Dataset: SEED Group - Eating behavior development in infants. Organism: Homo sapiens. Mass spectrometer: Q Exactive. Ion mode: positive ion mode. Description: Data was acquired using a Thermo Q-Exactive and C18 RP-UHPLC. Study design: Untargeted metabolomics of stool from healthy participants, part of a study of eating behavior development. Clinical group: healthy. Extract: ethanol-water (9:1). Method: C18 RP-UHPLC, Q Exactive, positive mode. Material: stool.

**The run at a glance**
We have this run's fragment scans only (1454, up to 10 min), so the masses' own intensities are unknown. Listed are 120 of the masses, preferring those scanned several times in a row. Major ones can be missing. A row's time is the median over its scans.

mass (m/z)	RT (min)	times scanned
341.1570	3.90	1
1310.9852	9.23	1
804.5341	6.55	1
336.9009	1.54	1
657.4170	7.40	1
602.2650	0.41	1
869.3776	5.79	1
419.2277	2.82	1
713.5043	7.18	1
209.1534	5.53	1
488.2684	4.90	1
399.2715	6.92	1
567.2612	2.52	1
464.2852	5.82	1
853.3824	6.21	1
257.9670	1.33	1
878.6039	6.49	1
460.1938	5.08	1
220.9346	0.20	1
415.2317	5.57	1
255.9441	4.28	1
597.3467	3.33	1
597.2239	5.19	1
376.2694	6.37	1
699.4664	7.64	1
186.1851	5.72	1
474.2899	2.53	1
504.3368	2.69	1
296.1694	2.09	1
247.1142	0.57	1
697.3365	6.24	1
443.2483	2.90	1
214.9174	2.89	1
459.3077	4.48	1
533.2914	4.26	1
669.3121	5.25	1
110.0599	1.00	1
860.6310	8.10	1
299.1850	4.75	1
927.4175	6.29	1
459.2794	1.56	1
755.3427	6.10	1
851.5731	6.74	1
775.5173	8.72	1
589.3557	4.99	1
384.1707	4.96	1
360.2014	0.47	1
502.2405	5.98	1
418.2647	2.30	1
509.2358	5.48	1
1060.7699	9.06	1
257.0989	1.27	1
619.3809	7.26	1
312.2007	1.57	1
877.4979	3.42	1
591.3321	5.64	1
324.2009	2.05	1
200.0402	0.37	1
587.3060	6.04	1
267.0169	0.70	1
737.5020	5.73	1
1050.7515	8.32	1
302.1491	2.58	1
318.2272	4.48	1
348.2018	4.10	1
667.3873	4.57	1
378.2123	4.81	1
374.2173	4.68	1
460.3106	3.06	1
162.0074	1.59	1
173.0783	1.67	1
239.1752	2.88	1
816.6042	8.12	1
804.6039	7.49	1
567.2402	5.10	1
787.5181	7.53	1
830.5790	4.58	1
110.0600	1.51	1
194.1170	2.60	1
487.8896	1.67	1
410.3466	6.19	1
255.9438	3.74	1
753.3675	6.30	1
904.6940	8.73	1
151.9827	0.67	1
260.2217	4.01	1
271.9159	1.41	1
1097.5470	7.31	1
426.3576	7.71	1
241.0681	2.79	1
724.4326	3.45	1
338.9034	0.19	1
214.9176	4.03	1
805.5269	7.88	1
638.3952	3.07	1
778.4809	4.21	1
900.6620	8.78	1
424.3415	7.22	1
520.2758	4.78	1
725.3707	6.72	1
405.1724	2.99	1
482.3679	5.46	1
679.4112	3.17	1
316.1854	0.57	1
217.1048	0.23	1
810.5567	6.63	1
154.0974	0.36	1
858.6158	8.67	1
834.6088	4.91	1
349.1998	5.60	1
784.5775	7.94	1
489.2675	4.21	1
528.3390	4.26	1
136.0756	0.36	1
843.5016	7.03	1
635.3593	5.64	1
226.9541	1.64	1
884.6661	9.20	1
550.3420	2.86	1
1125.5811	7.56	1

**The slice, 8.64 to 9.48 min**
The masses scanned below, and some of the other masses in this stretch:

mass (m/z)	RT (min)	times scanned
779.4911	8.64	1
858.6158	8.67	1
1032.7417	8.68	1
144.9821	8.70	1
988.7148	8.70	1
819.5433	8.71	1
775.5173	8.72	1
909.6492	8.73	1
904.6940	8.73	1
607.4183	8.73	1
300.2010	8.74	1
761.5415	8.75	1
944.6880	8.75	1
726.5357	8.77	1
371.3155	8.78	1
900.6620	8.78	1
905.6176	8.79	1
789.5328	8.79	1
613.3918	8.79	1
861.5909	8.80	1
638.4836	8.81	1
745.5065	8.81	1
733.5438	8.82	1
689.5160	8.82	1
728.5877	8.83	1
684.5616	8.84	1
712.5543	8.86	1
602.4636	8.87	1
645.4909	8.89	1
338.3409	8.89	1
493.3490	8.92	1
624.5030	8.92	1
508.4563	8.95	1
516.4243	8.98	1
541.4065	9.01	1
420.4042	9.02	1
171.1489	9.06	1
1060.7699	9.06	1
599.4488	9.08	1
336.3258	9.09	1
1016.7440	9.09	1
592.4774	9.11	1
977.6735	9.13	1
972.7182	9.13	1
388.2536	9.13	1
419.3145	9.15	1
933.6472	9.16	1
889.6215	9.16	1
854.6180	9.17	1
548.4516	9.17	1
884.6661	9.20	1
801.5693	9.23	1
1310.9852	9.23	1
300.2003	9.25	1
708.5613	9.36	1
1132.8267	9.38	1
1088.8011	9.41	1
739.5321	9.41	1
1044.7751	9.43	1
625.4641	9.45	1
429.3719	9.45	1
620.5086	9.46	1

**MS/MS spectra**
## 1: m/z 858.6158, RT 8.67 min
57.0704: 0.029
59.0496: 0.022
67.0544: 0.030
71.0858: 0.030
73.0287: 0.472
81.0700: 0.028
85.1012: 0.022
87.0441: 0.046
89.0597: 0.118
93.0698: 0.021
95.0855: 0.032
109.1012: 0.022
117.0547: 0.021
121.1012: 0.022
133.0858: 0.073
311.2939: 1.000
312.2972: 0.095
Fragments with one fitting formula: 89.0597 C4H9O2+, 73.0287 C3H5O2+.

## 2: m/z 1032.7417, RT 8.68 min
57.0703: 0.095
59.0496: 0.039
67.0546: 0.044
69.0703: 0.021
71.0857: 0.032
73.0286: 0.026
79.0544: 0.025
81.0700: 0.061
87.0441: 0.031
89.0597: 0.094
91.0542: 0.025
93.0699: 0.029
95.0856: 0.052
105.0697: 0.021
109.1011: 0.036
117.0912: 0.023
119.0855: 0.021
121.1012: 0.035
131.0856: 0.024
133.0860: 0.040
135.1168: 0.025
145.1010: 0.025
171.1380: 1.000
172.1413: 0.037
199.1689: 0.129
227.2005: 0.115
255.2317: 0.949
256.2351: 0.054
Fragments with one fitting formula: 95.0856 C7H11+, 89.0597 C4H9O2+, 81.0700 C6H9+, 57.0703 C4H9+.

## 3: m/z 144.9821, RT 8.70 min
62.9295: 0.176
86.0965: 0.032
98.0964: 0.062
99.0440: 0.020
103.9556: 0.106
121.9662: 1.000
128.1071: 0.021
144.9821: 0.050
Reads as inorganic or metal-containing ion. Confidence 0.80.

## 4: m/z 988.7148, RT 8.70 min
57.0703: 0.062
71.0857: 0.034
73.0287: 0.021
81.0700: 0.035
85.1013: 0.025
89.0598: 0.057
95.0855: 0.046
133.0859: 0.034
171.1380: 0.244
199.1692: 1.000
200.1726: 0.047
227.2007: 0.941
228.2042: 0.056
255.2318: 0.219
Ion C50H102NO17+, likely [M+NH4]+ of C50H98O17; structure open. Confidence 0.75.
Assigned peaks: 57.0703: C4H9+; 89.0598: C4H9O2+; 95.0855: C7H11+; 171.1380: C10H19O2+; 199.1692: C12H23O2+; 227.2007: C14H27O2+; 255.2318: C16H31O2+
Chance of each structure for C50H98O17 [M+NH4]+: CCCCCCCCCCCC(=O)OCCOCCOCCOCCOCCOCCOCCOCCOCCOCCOCCOCCOCCOCCOC(=O)CCCCCCCCC (in silico) 16%; other 84%

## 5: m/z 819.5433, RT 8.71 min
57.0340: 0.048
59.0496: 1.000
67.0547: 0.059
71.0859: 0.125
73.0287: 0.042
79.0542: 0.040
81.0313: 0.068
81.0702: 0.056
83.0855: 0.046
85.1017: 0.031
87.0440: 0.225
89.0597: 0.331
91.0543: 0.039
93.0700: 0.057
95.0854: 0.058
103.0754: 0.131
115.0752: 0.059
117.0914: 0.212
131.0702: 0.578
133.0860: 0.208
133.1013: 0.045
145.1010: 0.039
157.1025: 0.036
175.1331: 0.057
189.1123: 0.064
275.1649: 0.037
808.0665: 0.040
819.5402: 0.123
Fragments with one fitting formula: 117.0914 C6H13O2+, 95.0854 C7H11+, 93.0700 C7H9+, 89.0597 C4H9O2+, 87.0440 C4H7O2+, 81.0702 C6H9+, 71.0859 C5H11+, 67.0547 C5H7+, 59.0496 C3H7O+. Often a marker: 89.0597 (polyethylene glycol unit); isomers are possible.

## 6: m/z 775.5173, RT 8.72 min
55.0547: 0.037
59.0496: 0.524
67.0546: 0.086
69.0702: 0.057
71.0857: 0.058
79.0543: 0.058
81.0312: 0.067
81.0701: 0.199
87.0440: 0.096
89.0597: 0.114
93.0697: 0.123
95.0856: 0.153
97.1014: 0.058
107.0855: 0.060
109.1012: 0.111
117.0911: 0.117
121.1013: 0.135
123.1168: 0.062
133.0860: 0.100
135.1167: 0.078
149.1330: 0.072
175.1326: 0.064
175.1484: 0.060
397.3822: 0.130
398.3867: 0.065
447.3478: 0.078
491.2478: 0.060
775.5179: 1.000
Fragments with one fitting formula: 149.1330 C11H17+, 135.1167 C10H15+, 123.1168 C9H15+, 121.1013 C9H13+, 117.0911 C6H13O2+, 109.1012 C8H13+, 107.0855 C8H11+, 97.1014 C7H13+, 95.0856 C7H11+, 93.0697 C7H9+, 89.0597 C4H9O2+, 87.0440 C4H7O2+, 81.0701 C6H9+, 79.0543 C6H7+, 71.0857 C5H11+, 69.0702 C5H9+, 67.0546 C5H7+, 59.0496 C3H7O+, 55.0547 C4H7+. Often a marker: 89.0597 (polyethylene glycol unit); isomers are possible.

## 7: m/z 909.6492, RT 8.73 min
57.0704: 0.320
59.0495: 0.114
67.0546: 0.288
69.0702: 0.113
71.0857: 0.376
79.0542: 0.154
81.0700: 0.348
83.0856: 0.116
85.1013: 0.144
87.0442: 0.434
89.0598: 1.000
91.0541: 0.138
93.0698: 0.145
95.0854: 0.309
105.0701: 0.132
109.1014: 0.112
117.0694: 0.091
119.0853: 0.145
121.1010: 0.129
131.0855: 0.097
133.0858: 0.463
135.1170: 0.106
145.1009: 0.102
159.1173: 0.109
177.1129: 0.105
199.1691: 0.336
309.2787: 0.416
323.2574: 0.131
Ion C46H94NaO15+, likely [M+Na]+ of C46H94O15; structure open. Another ion of the same compound would help confirm this. Confidence 0.86.
Assigned peaks: 57.0704: C4H9+; 59.0495: C3H7O+; 67.0546: C5H7+; 69.0702: C5H9+; 71.0857: C5H11+; 79.0542: C6H7+; 81.0700: C6H9+; 83.0856: C6H11+; 85.1013: C6H13+; 87.0442: C4H7O2+; 89.0598: C4H9O2+; 91.0541: C7H7+; 93.0698: C7H9+; 95.0854: C7H11+; 105.0701: C8H9+; 109.1014: C8H13+; 117.0694: C9H9+; 119.0853: C9H11+; 121.1010: C9H13+; 131.0855: C10H11+; 135.1170: C10H15+; 145.1009: C11H13+; 159.1173: C12H15+; 177.1129: C8H17O4+; 199.1691: C12H23O2+; 309.2787: C20H37O2+

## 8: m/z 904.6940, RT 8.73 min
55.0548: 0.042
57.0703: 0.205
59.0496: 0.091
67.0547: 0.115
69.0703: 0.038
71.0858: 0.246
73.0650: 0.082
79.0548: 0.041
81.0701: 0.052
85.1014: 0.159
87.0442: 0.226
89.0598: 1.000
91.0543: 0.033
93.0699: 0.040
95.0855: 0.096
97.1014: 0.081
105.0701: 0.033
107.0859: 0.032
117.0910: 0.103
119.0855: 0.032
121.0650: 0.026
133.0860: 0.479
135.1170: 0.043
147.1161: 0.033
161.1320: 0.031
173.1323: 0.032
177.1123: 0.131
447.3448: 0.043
Elutes with scan 7, and together they fit one molecule, C46H94O15, as [M+Na]+ there and [M+NH4]+ here. [M+NH4]+ of C46H94O15; a weak lead is CCCCCCCCCCCCCCCCCCOCCOCCOCCOCCOCCOCCOCCOCCOCCOCCOCCOCCOCCOCCO or something close to it. Confidence 0.65.
Assigned peaks: 55.0548: C4H7+; 57.0703: C4H9+; 59.0496: C3H7O+; 67.0547: C5H7+; 71.0858: C5H11+; 73.0650: C4H9O+; 79.0548: C6H7+; 81.0701: C6H9+; 85.1014: C6H13+; 87.0442: C4H7O2+; 89.0598: C4H9O2+; 93.0699: C7H9+; 95.0855: C7H11+; 97.1014: C7H13+; 117.0910: C6H13O2+; 135.1170: C10H15+; 177.1123: C8H17O4+; 447.3448: C28H47O4+

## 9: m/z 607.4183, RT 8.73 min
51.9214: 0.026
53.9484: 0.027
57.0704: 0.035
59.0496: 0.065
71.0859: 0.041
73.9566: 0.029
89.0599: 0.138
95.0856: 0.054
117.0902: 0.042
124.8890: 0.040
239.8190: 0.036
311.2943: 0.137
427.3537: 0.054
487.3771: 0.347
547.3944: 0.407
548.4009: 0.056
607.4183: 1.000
Ion C33H60NaO8+, likely [M+Na]+ of C33H60O8; structure open. Confidence 0.94.
Assigned peaks: 57.0704: C4H9+; 59.0496: C3H7O+; 71.0859: C5H11+; 95.0856: C7H11+; 117.0902: C6H13O2+; 311.2943: C20H39O2+; 427.3537: C27H48NaO2+; 547.3944: C31H56NaO6+ (loss of C2H4O2); 607.4183: C33H60NaO8+ (precursor)

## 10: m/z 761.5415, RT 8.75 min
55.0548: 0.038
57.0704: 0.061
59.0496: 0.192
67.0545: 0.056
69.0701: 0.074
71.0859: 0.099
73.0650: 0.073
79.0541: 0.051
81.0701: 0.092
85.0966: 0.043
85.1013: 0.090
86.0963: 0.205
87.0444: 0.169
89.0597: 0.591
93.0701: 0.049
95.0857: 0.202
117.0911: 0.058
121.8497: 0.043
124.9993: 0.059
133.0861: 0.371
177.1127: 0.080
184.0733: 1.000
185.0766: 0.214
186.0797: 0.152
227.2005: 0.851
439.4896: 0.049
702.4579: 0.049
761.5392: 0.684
Fragments with one fitting formula: 117.0911 C6H13O2+, 95.0857 C7H11+, 89.0597 C4H9O2+, 87.0444 C4H7O2+, 86.0963 C5H12N+, 85.1013 C6H13+, 81.0701 C6H9+, 79.0541 C6H7+, 73.0650 C4H9O+, 71.0859 C5H11+, 69.0701 C5H9+, 67.0545 C5H7+, 59.0496 C3H7O+, 57.0704 C4H9+. Often a marker: 89.0597 (polyethylene glycol unit); isomers are possible.

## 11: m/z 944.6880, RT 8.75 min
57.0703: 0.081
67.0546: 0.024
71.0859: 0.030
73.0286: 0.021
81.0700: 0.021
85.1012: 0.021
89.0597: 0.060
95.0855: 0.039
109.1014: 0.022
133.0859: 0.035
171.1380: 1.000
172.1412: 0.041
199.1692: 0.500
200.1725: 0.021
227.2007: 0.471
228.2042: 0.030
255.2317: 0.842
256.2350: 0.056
Ion C48H98NO16+, likely [M+NH4]+ of C48H94O16; structure open. Confidence 0.88.
Assigned peaks: 57.0703: C4H9+; 89.0597: C4H9O2+; 171.1380: C10H19O2+; 199.1692: C12H23O2+; 227.2007: C14H27O2+; 255.2317: C16H31O2+
Chance of each structure for C48H94O16 [M+NH4]+: CCCCCCCCCCCCCC(=O)OCCOCCOCCOCCOCCOCCOCCOCCOCCOCCOCCOCCOCCOC(=O)CCCCCCC (in silico) 11%; CCCCCCCCCCCC(=O)OCCOCCOCCOCCOCCOCCOCCOCCOCCOCCOCCOCCOCCOC(=O)CCCCCCCCC (in silico) 10%; other 79%

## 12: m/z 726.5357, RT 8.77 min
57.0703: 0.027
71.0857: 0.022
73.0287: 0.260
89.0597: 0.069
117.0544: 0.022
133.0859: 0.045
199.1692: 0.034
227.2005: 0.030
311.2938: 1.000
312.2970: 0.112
[M+NH4]+ of C37H72O12; a weak lead is CCCCCCCCCCCCCCCCCC(=O)OCCOCCOCCOCCOCCOCCOCCOCCOCCC(=O)O or something close to it. Confidence 0.58.
Assigned peaks: 73.0287: C3H5O2+; 89.0597: C4H9O2+; 311.2938: C20H39O2+

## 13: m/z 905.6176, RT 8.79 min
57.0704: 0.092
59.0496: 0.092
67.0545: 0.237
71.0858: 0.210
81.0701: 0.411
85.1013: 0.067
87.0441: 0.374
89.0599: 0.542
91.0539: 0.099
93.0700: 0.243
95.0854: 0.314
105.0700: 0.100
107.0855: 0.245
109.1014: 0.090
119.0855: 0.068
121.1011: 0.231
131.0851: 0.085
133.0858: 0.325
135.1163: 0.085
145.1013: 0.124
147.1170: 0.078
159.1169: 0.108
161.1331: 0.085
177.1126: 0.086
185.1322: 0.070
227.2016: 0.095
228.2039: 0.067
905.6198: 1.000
Ion C46H90NaO15+, likely [M+Na]+ of C46H90O15; structure open. Another ion of the same compound would help confirm this. Confidence 0.90.
Assigned peaks: 57.0704: C4H9+; 59.0496: C3H7O+; 67.0545: C5H7+; 71.0858: C5H11+; 81.0701: C6H9+; 85.1013: C6H13+; 87.0441: C4H7O2+; 89.0599: C4H9O2+; 91.0539: C7H7+; 93.0700: C7H9+; 95.0854: C7H11+; 105.0700: C8H9+; 107.0855: C8H11+; 109.1014: C8H13+; 119.0855: C9H11+; 121.1011: C9H13+; 131.0851: C10H11+; 135.1163: C10H15+; 145.1013: C11H13+; 147.1170: C11H15+; 159.1169: C12H15+; 161.1331: C12H17+; 177.1126: C8H17O4+; 185.1322: C14H17+; 227.2016: C14H27O2+; 905.6198: C46H90NaO15+ (precursor)

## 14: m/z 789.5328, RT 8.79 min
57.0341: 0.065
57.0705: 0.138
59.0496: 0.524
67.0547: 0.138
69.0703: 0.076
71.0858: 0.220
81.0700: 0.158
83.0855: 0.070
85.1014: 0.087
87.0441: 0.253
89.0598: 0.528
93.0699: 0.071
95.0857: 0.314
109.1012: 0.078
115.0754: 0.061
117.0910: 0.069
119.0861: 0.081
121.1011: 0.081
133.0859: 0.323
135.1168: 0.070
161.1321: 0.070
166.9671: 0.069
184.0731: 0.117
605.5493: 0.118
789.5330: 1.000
Fragments with one fitting formula: 161.1321 C12H17+, 135.1168 C10H15+, 121.1011 C9H13+, 119.0861 C9H11+, 109.1012 C8H13+, 95.0857 C7H11+, 93.0699 C7H9+, 89.0598 C4H9O2+, 87.0441 C4H7O2+, 85.1014 C6H13+, 83.0855 C6H11+, 81.0700 C6H9+, 71.0858 C5H11+, 69.0703 C5H9+, 67.0547 C5H7+, 59.0496 C3H7O+, 57.0705 C4H9+, 57.0341 C3H5O+. Often a marker: 89.0598 (polyethylene glycol unit); isomers are possible.

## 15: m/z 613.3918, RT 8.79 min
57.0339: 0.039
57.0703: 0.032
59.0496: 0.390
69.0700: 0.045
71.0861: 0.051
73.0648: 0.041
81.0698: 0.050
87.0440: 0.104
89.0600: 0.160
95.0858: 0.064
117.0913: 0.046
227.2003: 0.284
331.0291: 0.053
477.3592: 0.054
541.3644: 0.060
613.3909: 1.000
Ion formula probably C31H58NaO10+. This scan alone may not settle the call. Confidence 0.73.
Assigned peaks: 57.0339: C3H5O+; 57.0703: C4H9+; 59.0496: C3H7O+; 69.0700: C5H9+; 71.0861: C5H11+; 73.0648: C4H9O+; 81.0698: C6H9+; 87.0440: C4H7O2+; 89.0600: C4H9O2+; 95.0858: C7H11+; 117.0913: C6H13O2+; 227.2003: C14H27O2+; 477.3592: C29H49O5+; 613.3909: C31H58NaO10+ (precursor)

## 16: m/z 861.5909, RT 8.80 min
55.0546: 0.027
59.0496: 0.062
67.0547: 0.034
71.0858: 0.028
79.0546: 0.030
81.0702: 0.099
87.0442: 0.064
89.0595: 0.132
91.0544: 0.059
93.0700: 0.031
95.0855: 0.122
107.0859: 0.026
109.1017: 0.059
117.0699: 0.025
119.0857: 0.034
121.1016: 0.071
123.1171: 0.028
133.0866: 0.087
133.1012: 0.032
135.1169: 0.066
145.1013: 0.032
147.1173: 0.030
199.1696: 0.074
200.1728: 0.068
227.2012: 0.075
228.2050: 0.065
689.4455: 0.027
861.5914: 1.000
Ion C44H86NaO14+, likely [M+Na]+ of C44H86O14; structure open. Confidence 0.72.
Assigned peaks: 55.0546: C4H7+; 59.0496: C3H7O+; 67.0547: C5H7+; 71.0858: C5H11+; 79.0546: C6H7+; 81.0702: C6H9+; 87.0442: C4H7O2+; 89.0595: C4H9O2+; 91.0544: C7H7+; 93.0700: C7H9+; 95.0855: C7H11+; 107.0859: C8H11+; 109.1017: C8H13+; 117.0699: C9H9+; 119.0857: C9H11+; 121.1016: C9H13+; 123.1171: C9H15+; 135.1169: C10H15+; 145.1013: C11H13+; 147.1173: C11H15+; 199.1696: C12H23O2+; 227.2012: C14H27O2+; 689.4455: C34H66NaO12+; 861.5914: C44H86NaO14+ (precursor)
Chance of each structure for C44H86O14 [M+Na]+: CCCCCCCCCCCC(=O)OCCOCCOCCOCCOCCOCCOCCOCCOCCOCCOCCOC(=O)CCCCCCCCC 38%; other 62%

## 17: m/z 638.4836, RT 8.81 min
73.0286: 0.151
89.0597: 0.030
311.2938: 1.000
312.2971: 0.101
[M+NH4]+ of C33H64O10; a weak lead is CCCCCCCCCCCCCCCCCC(=O)OCCOCCOCCOCCOCCOCCOCCC(=O)O or something close to it. Confidence 0.67.
Assigned peaks: 73.0286: C3H5O2+; 311.2938: C20H39O2+

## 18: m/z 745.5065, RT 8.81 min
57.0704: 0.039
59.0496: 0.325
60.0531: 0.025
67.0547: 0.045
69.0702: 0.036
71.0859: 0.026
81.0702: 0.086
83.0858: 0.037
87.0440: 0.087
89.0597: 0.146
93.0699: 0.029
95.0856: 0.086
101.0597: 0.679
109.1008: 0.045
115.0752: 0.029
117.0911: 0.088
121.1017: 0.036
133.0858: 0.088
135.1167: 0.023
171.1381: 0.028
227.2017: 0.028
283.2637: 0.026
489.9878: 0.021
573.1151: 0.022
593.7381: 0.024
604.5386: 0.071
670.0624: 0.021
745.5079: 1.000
Fragments with one fitting formula: 121.1017 C9H13+, 109.1008 C8H13+, 95.0856 C7H11+, 89.0597 C4H9O2+, 87.0440 C4H7O2+, 83.0858 C6H11+, 81.0702 C6H9+, 69.0702 C5H9+, 67.0547 C5H7+, 59.0496 C3H7O+, 57.0704 C4H9+. Often a marker: 89.0597 (polyethylene glycol unit); isomers are possible. Ranked ion formulas (unconfirmed): C38H74NaO12+, score 0.18; C40H73O12+, score 0.16.

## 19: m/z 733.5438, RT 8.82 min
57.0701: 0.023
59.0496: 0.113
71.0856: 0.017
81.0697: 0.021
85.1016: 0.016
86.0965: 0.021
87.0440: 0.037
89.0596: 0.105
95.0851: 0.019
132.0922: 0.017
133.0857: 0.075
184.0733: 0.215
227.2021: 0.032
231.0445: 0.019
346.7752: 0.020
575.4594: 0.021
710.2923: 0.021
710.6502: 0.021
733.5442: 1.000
Fragments with one fitting formula: 95.0851 C7H11+, 89.0596 C4H9O2+, 87.0440 C4H7O2+, 86.0965 C5H12N+, 85.1016 C6H13+, 81.0697 C6H9+, 71.0856 C5H11+, 59.0496 C3H7O+, 57.0701 C4H9+. Often a marker: 89.0596 (polyethylene glycol unit); isomers are possible.

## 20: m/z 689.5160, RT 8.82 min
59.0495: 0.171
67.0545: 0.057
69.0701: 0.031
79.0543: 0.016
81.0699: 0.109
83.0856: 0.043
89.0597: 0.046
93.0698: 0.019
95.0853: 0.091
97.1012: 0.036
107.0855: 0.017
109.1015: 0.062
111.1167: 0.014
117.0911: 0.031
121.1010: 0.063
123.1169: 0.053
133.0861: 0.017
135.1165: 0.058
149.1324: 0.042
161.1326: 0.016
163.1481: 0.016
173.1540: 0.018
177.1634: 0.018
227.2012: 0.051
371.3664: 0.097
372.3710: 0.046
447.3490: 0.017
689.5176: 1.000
[M+Na]+ of C36H74O10; a weak lead is CCCCCCCCCCCCOCC(C)OCC(C)OCC(C)OCC(C)OCC(C)OCC(C)OCCOCCOCCO or something close to it. Another ion of the same compound would help confirm this. Confidence 0.50.
Assigned peaks: 59.0495: C3H7O+; 67.0545: C5H7+; 69.0701: C5H9+; 79.0543: C6H7+; 81.0699: C6H9+; 83.0856: C6H11+; 93.0698: C7H9+; 95.0853: C7H11+; 97.1012: C7H13+; 107.0855: C8H11+; 109.1015: C8H13+; 111.1167: C8H15+; 117.0911: C6H13O2+; 121.1010: C9H13+; 123.1169: C9H15+; 135.1165: C10H15+; 149.1324: C11H17+; 161.1326: C12H17+; 163.1481: C12H19+; 173.1540: C10H21O2+; 177.1634: C13H21+; 227.2012: C14H27O2+; 689.5176: C36H74NaO10+ (precursor)

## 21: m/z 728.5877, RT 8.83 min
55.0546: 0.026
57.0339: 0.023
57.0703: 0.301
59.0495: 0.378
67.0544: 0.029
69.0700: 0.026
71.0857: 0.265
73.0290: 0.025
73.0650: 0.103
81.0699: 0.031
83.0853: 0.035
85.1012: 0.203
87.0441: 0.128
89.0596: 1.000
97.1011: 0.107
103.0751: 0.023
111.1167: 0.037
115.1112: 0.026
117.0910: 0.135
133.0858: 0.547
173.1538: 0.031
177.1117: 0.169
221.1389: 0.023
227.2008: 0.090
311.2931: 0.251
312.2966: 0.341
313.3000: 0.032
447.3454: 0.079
[M+NH4]+ of C38H78O11; a weak lead is CCCCCCCCCCCCCCCCCCOCCOCCOCCOCCOCCOCCOCCOCCOCCOCCO or something close to it. Confidence 0.52. Class: Organooxygen compounds.
Assigned peaks: 57.0703: C4H9+; 59.0495: C3H7O+; 71.0857: C5H11+; 73.0650: C4H9O+; 85.1012: C6H13+; 87.0441: C4H7O2+; 97.1011: C7H13+; 117.0910: C6H13O2+; 227.2008: C14H27O2+; 311.2931: C20H39O2+
Chance of each structure for C38H78O11 [M+NH4]+: CCCCCCCCCCCCCCCCCCOCCOCCOCCOCCOCCOCCOCCOCCOCCOCCO 41%; CCCCCCCCCCCCCCCCCCOCCOCCOCCOCCOCCOCCOCCOCC(O)COC(C)CO 5%; other 54%

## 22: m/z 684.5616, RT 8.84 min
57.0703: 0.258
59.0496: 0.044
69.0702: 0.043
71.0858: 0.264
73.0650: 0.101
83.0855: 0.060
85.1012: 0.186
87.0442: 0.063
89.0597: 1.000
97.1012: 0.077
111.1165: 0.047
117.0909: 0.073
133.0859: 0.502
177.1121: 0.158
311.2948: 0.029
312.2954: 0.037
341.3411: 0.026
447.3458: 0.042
Elutes with scan 20, and together they fit one molecule, C36H74O10, as [M+Na]+ there and [M+NH4]+ here. From this scan alone: [M+NH4]+ of C36H74O10; a weak lead is CCCCCCCCCCCCCCCCCCOCCOCCOCCOCCOCCOCCOCCOCCOCCO or something close to it. Confidence 0.55.
Assigned peaks: 57.0703: C4H9+; 59.0496: C3H7O+; 69.0702: C5H9+; 71.0858: C5H11+; 73.0650: C4H9O+; 83.0855: C6H11+; 85.1012: C6H13+; 87.0442: C4H7O2+; 97.1012: C7H13+; 111.1165: C8H15+; 117.0909: C6H13O2+

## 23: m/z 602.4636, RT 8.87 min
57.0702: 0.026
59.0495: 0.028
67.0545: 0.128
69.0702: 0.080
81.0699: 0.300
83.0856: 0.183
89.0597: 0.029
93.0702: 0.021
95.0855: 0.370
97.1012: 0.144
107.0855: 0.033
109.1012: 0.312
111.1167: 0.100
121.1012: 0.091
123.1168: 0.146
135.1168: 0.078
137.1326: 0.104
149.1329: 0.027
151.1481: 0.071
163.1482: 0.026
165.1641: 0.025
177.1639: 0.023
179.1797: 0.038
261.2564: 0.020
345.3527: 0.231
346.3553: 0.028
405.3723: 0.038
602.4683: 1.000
Fragments with one fitting formula: 165.1641 C12H21+, 163.1482 C12H19+, 151.1481 C11H19+, 149.1329 C11H17+, 137.1326 C10H17+, 135.1168 C10H15+, 123.1168 C9H15+, 121.1012 C9H13+, 111.1167 C8H15+, 109.1012 C8H13+, 107.0855 C8H11+, 97.1012 C7H13+, 95.0855 C7H11+, 93.0702 C7H9+, 89.0597 C4H9O2+, 83.0856 C6H11+, 81.0699 C6H9+, 69.0702 C5H9+, 67.0545 C5H7+, 59.0495 C3H7O+, 57.0702 C4H9+. Ranked ion formulas (unconfirmed): C33H64NO8+, score 0.39.

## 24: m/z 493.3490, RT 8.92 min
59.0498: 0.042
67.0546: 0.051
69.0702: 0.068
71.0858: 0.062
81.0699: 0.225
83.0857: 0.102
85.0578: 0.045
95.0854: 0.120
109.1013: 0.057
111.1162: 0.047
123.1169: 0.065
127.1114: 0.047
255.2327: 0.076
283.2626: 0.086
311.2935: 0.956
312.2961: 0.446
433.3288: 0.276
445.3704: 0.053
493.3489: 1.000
Ion formula probably C27H50NaO6+.
Assigned peaks: 59.0498: C3H7O+; 67.0546: C5H7+; 69.0702: C5H9+; 71.0858: C5H11+; 81.0699: C6H9+; 83.0857: C6H11+; 95.0854: C7H11+; 109.1013: C8H13+; 111.1162: C8H15+; 123.1169: C9H15+; 127.1114: C8H15O+; 255.2327: C16H31O2+; 283.2626: C18H35O2+; 311.2935: C20H39O2+; 433.3288: C25H46NaO4+ (loss of C2H4O2); 493.3489: C27H50NaO6+ (precursor)

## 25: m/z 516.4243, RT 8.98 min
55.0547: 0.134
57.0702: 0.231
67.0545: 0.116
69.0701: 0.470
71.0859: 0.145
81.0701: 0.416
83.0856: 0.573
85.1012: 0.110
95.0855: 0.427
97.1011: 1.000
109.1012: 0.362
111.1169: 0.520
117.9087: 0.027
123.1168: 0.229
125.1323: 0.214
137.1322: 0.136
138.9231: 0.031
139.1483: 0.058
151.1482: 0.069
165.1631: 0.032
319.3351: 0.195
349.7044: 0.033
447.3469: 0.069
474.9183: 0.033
Ion C29H58NO6+, likely [M+NH4]+ of C29H54O6; structure open. Confidence 0.99.
Assigned peaks: 55.0547: C4H7+; 57.0702: C4H9+; 67.0545: C5H7+; 69.0701: C5H9+; 71.0859: C5H11+; 81.0701: C6H9+; 83.0856: C6H11+; 85.1012: C6H13+; 95.0855: C7H11+; 97.1011: C7H13+; 109.1012: C8H13+; 111.1169: C8H15+; 123.1168: C9H15+; 125.1323: C9H17+; 137.1322: C10H17+; 139.1483: C10H19+; 151.1482: C11H19+; 319.3351: C23H43+

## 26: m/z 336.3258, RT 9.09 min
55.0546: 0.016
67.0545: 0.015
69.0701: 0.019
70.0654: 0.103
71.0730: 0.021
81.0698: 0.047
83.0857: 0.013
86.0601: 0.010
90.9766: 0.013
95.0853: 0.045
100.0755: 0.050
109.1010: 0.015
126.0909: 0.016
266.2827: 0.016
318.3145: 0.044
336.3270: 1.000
Ion C22H42NO+, likely [M+H]+ of C22H41NO; structure open. Confidence 0.81.
Assigned peaks: 55.0546: C4H7+; 67.0545: C5H7+; 69.0701: C5H9+; 70.0654: C4H8N+; 81.0698: C6H9+; 83.0857: C6H11+; 86.0601: C4H8NO+; 95.0853: C7H11+; 100.0755: C5H10NO+; 109.1010: C8H13+; 126.0909: C7H12NO+; 266.2827: C18H36N+ (loss of C4H6O); 318.3145: C22H40N+ (loss of H2O); 336.3270: C22H42NO+ (precursor)

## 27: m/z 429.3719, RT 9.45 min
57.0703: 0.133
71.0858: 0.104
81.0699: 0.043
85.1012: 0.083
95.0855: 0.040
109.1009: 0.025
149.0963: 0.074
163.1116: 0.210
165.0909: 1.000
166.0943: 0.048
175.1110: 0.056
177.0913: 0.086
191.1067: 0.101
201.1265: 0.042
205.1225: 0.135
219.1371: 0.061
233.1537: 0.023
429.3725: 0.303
Ion formula C29H49O2+; adduct and structure open. Confidence 0.99.
Assigned peaks: 57.0703: C4H9+; 71.0858: C5H11+; 81.0699: C6H9+; 85.1012: C6H13+; 149.0963: C10H13O+; 163.1116: C11H15O+; 165.0909: C10H13O2+; 175.1110: C12H15O+; 177.0913: C11H13O2+; 191.1067: C12H15O2+; 201.1265: C14H17O+; 205.1225: C13H17O2+; 219.1371: C14H19O2+; 429.3725: C29H49O2+ (precursor)
Chance of each structure: Cc1c(C)c2c(c(C)c1O)C=CC(C)(CCCC(C)CCCC(C)CCCC(C)C)O2 as [M+H]+ 12%; Tocopherylquinone, CC1=C(C)C(=O)C(CCC(C)(O)CCCC(C)CCCC(C)CCCC(C)C)=C(C)C1=O as [M+H-H2O]+ 9%; Cc1c(C)c2c(c(C)c1O)CCC(C)(CCCC(C)CCCC(C)CCCC(C)(C)O)O2 as [M+H-H2O]+ 4%; 13-hydroxy-alpha-tocopherol, Cc1c(C)c2c(c(C)c1O)CCC(C)(CCCC(C)CCCC(C)CCCC(C)CO)O2 as [M+H-H2O]+ 3%; other 72%

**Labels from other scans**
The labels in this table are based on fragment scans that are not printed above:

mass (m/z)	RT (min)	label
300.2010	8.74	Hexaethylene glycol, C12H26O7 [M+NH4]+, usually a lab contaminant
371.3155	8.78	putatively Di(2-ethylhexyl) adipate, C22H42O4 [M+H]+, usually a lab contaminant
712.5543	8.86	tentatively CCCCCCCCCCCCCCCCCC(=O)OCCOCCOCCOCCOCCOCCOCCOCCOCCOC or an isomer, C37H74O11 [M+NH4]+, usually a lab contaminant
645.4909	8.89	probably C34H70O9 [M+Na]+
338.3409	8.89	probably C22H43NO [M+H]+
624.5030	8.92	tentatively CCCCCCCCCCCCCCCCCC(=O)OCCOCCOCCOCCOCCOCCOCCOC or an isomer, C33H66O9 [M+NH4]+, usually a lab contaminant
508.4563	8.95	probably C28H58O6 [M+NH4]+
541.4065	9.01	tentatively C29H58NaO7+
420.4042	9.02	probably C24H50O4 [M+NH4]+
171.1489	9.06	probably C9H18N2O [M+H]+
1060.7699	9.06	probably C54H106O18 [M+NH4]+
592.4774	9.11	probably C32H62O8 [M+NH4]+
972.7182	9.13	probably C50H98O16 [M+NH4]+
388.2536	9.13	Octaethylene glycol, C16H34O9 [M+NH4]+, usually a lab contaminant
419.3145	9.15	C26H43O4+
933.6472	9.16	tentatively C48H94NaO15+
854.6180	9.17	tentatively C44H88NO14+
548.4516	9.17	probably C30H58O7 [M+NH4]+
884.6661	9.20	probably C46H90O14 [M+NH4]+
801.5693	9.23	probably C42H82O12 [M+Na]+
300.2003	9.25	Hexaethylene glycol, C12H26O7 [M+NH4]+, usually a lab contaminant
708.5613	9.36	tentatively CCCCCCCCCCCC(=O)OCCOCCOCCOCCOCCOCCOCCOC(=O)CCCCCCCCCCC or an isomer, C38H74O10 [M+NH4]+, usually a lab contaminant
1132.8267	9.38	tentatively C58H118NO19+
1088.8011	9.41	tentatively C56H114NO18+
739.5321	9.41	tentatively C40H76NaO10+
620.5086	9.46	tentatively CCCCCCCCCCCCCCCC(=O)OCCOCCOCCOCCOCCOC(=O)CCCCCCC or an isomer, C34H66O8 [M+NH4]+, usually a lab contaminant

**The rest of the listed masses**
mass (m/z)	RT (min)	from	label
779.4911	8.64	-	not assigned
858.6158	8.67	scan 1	not assigned
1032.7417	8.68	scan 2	not assigned
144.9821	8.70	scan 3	probably an inorganic or metal-containing ion
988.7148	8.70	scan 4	probably C50H98O17 [M+NH4]+
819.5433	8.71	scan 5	not assigned
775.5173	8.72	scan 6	not assigned
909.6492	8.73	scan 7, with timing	probably [M+Na]+ of the molecule that gives 904.6940 (C46H94O15), usually a lab contaminant
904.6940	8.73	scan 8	tentatively CCCCCCCCCCCCCCCCCCOCCOCCOCCOCCOCCOCCOCCOCCOCCOCCOCCOCCOCCOCCO or an isomer, C46H94O15 [M+NH4]+, usually a lab contaminant
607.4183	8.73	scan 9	probably C33H60O8 [M+Na]+
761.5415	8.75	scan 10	not assigned
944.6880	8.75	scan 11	probably C48H94O16 [M+NH4]+
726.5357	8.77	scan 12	tentatively CCCCCCCCCCCCCCCCCC(=O)OCCOCCOCCOCCOCCOCCOCCOCCOCCC(=O)O or an isomer, C37H72O12 [M+NH4]+, usually a lab contaminant
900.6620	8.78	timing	probably [M+NH4]+ of the molecule that gives 905.6176 (C46H90O15)
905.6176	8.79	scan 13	probably C46H90O15 [M+Na]+
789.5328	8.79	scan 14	not assigned
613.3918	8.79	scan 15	tentatively C31H58NaO10+
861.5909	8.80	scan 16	probably C44H86O14 [M+Na]+
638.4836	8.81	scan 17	tentatively CCCCCCCCCCCCCCCCCC(=O)OCCOCCOCCOCCOCCOCCOCCC(=O)O or an isomer, C33H64O10 [M+NH4]+, usually a lab contaminant
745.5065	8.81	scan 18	not assigned
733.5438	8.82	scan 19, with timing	probably [M+Na]+ of the molecule that gives 728.5877 (C38H78O11), usually a lab contaminant
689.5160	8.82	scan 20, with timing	tentatively CCCCCCCCCCCCOCC(C)OCC(C)OCC(C)OCC(C)OCC(C)OCC(C)OCCOCCOCCO or an isomer, C36H74O10 [M+Na]+, usually a lab contaminant, though it may just be [M+Na]+ of the molecule that gives 684.5616 (C36H74O10), usually a lab contaminant
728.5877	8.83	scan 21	tentatively CCCCCCCCCCCCCCCCCCOCCOCCOCCOCCOCCOCCOCCOCCOCCOCCO or an isomer, C38H78O11 [M+NH4]+, usually a lab contaminant
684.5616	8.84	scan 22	tentatively CCCCCCCCCCCCCCCCCCOCCOCCOCCOCCOCCOCCOCCOCCOCCO or an isomer, C36H74O10 [M+NH4]+, usually a lab contaminant
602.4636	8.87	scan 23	not assigned
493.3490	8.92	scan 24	tentatively C27H50NaO6+
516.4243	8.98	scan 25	probably C29H54O6 [M+NH4]+
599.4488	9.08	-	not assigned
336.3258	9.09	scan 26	probably C22H41NO [M+H]+
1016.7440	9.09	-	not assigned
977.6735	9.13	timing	probably [M+Na]+ of the molecule that gives 972.7182 (C50H98O16)
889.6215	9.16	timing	probably [M+Na]+ of the molecule that gives 884.6661 (C46H90O14)
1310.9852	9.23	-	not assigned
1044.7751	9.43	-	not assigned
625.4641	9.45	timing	probably [M+Na]+ of the molecule that gives 620.5086 (C34H66O8), usually a lab contaminant
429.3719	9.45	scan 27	C29H49O2+

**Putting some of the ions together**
- At 8.73 min, 2 masses probably come from one molecule, tentatively CCCCCCCCCCCCCCCCCCOCCOCCOCCOCCOCCOCCOCCOCCOCCOCCOCCOCCOCCOCCO or an isomer (C46H94O15), usually a lab contaminant: 904.6940 [M+NH4]+ and 909.6492 [M+Na]+.
- At 8.79 min, 2 masses probably come from one molecule, C46H90O15: 905.6176 [M+Na]+ and 900.6620 [M+NH4]+.
- At 8.83 min, 2 masses probably come from one molecule, tentatively CCCCCCCCCCCCCCCCCCOCCOCCOCCOCCOCCOCCOCCOCCOCCOCCO or an isomer (C38H78O11), usually a lab contaminant: 728.5877 [M+NH4]+ and 733.5438 [M+Na]+.
- At 9.13 min, 2 masses probably come from one molecule, C50H98O16: 972.7182 [M+NH4]+ and 977.6735 [M+Na]+.
- At 9.20 min, 2 masses probably come from one molecule, C46H90O14: 884.6661 [M+NH4]+ and 889.6215 [M+Na]+.
- At 9.46 min, 2 masses probably come from one molecule, tentatively CCCCCCCCCCCCCCCC(=O)OCCOCCOCCOCCOCCOC(=O)CCCCCCC or an isomer (C34H66O8), usually a lab contaminant: 620.5086 [M+NH4]+ and 625.4641 [M+Na]+.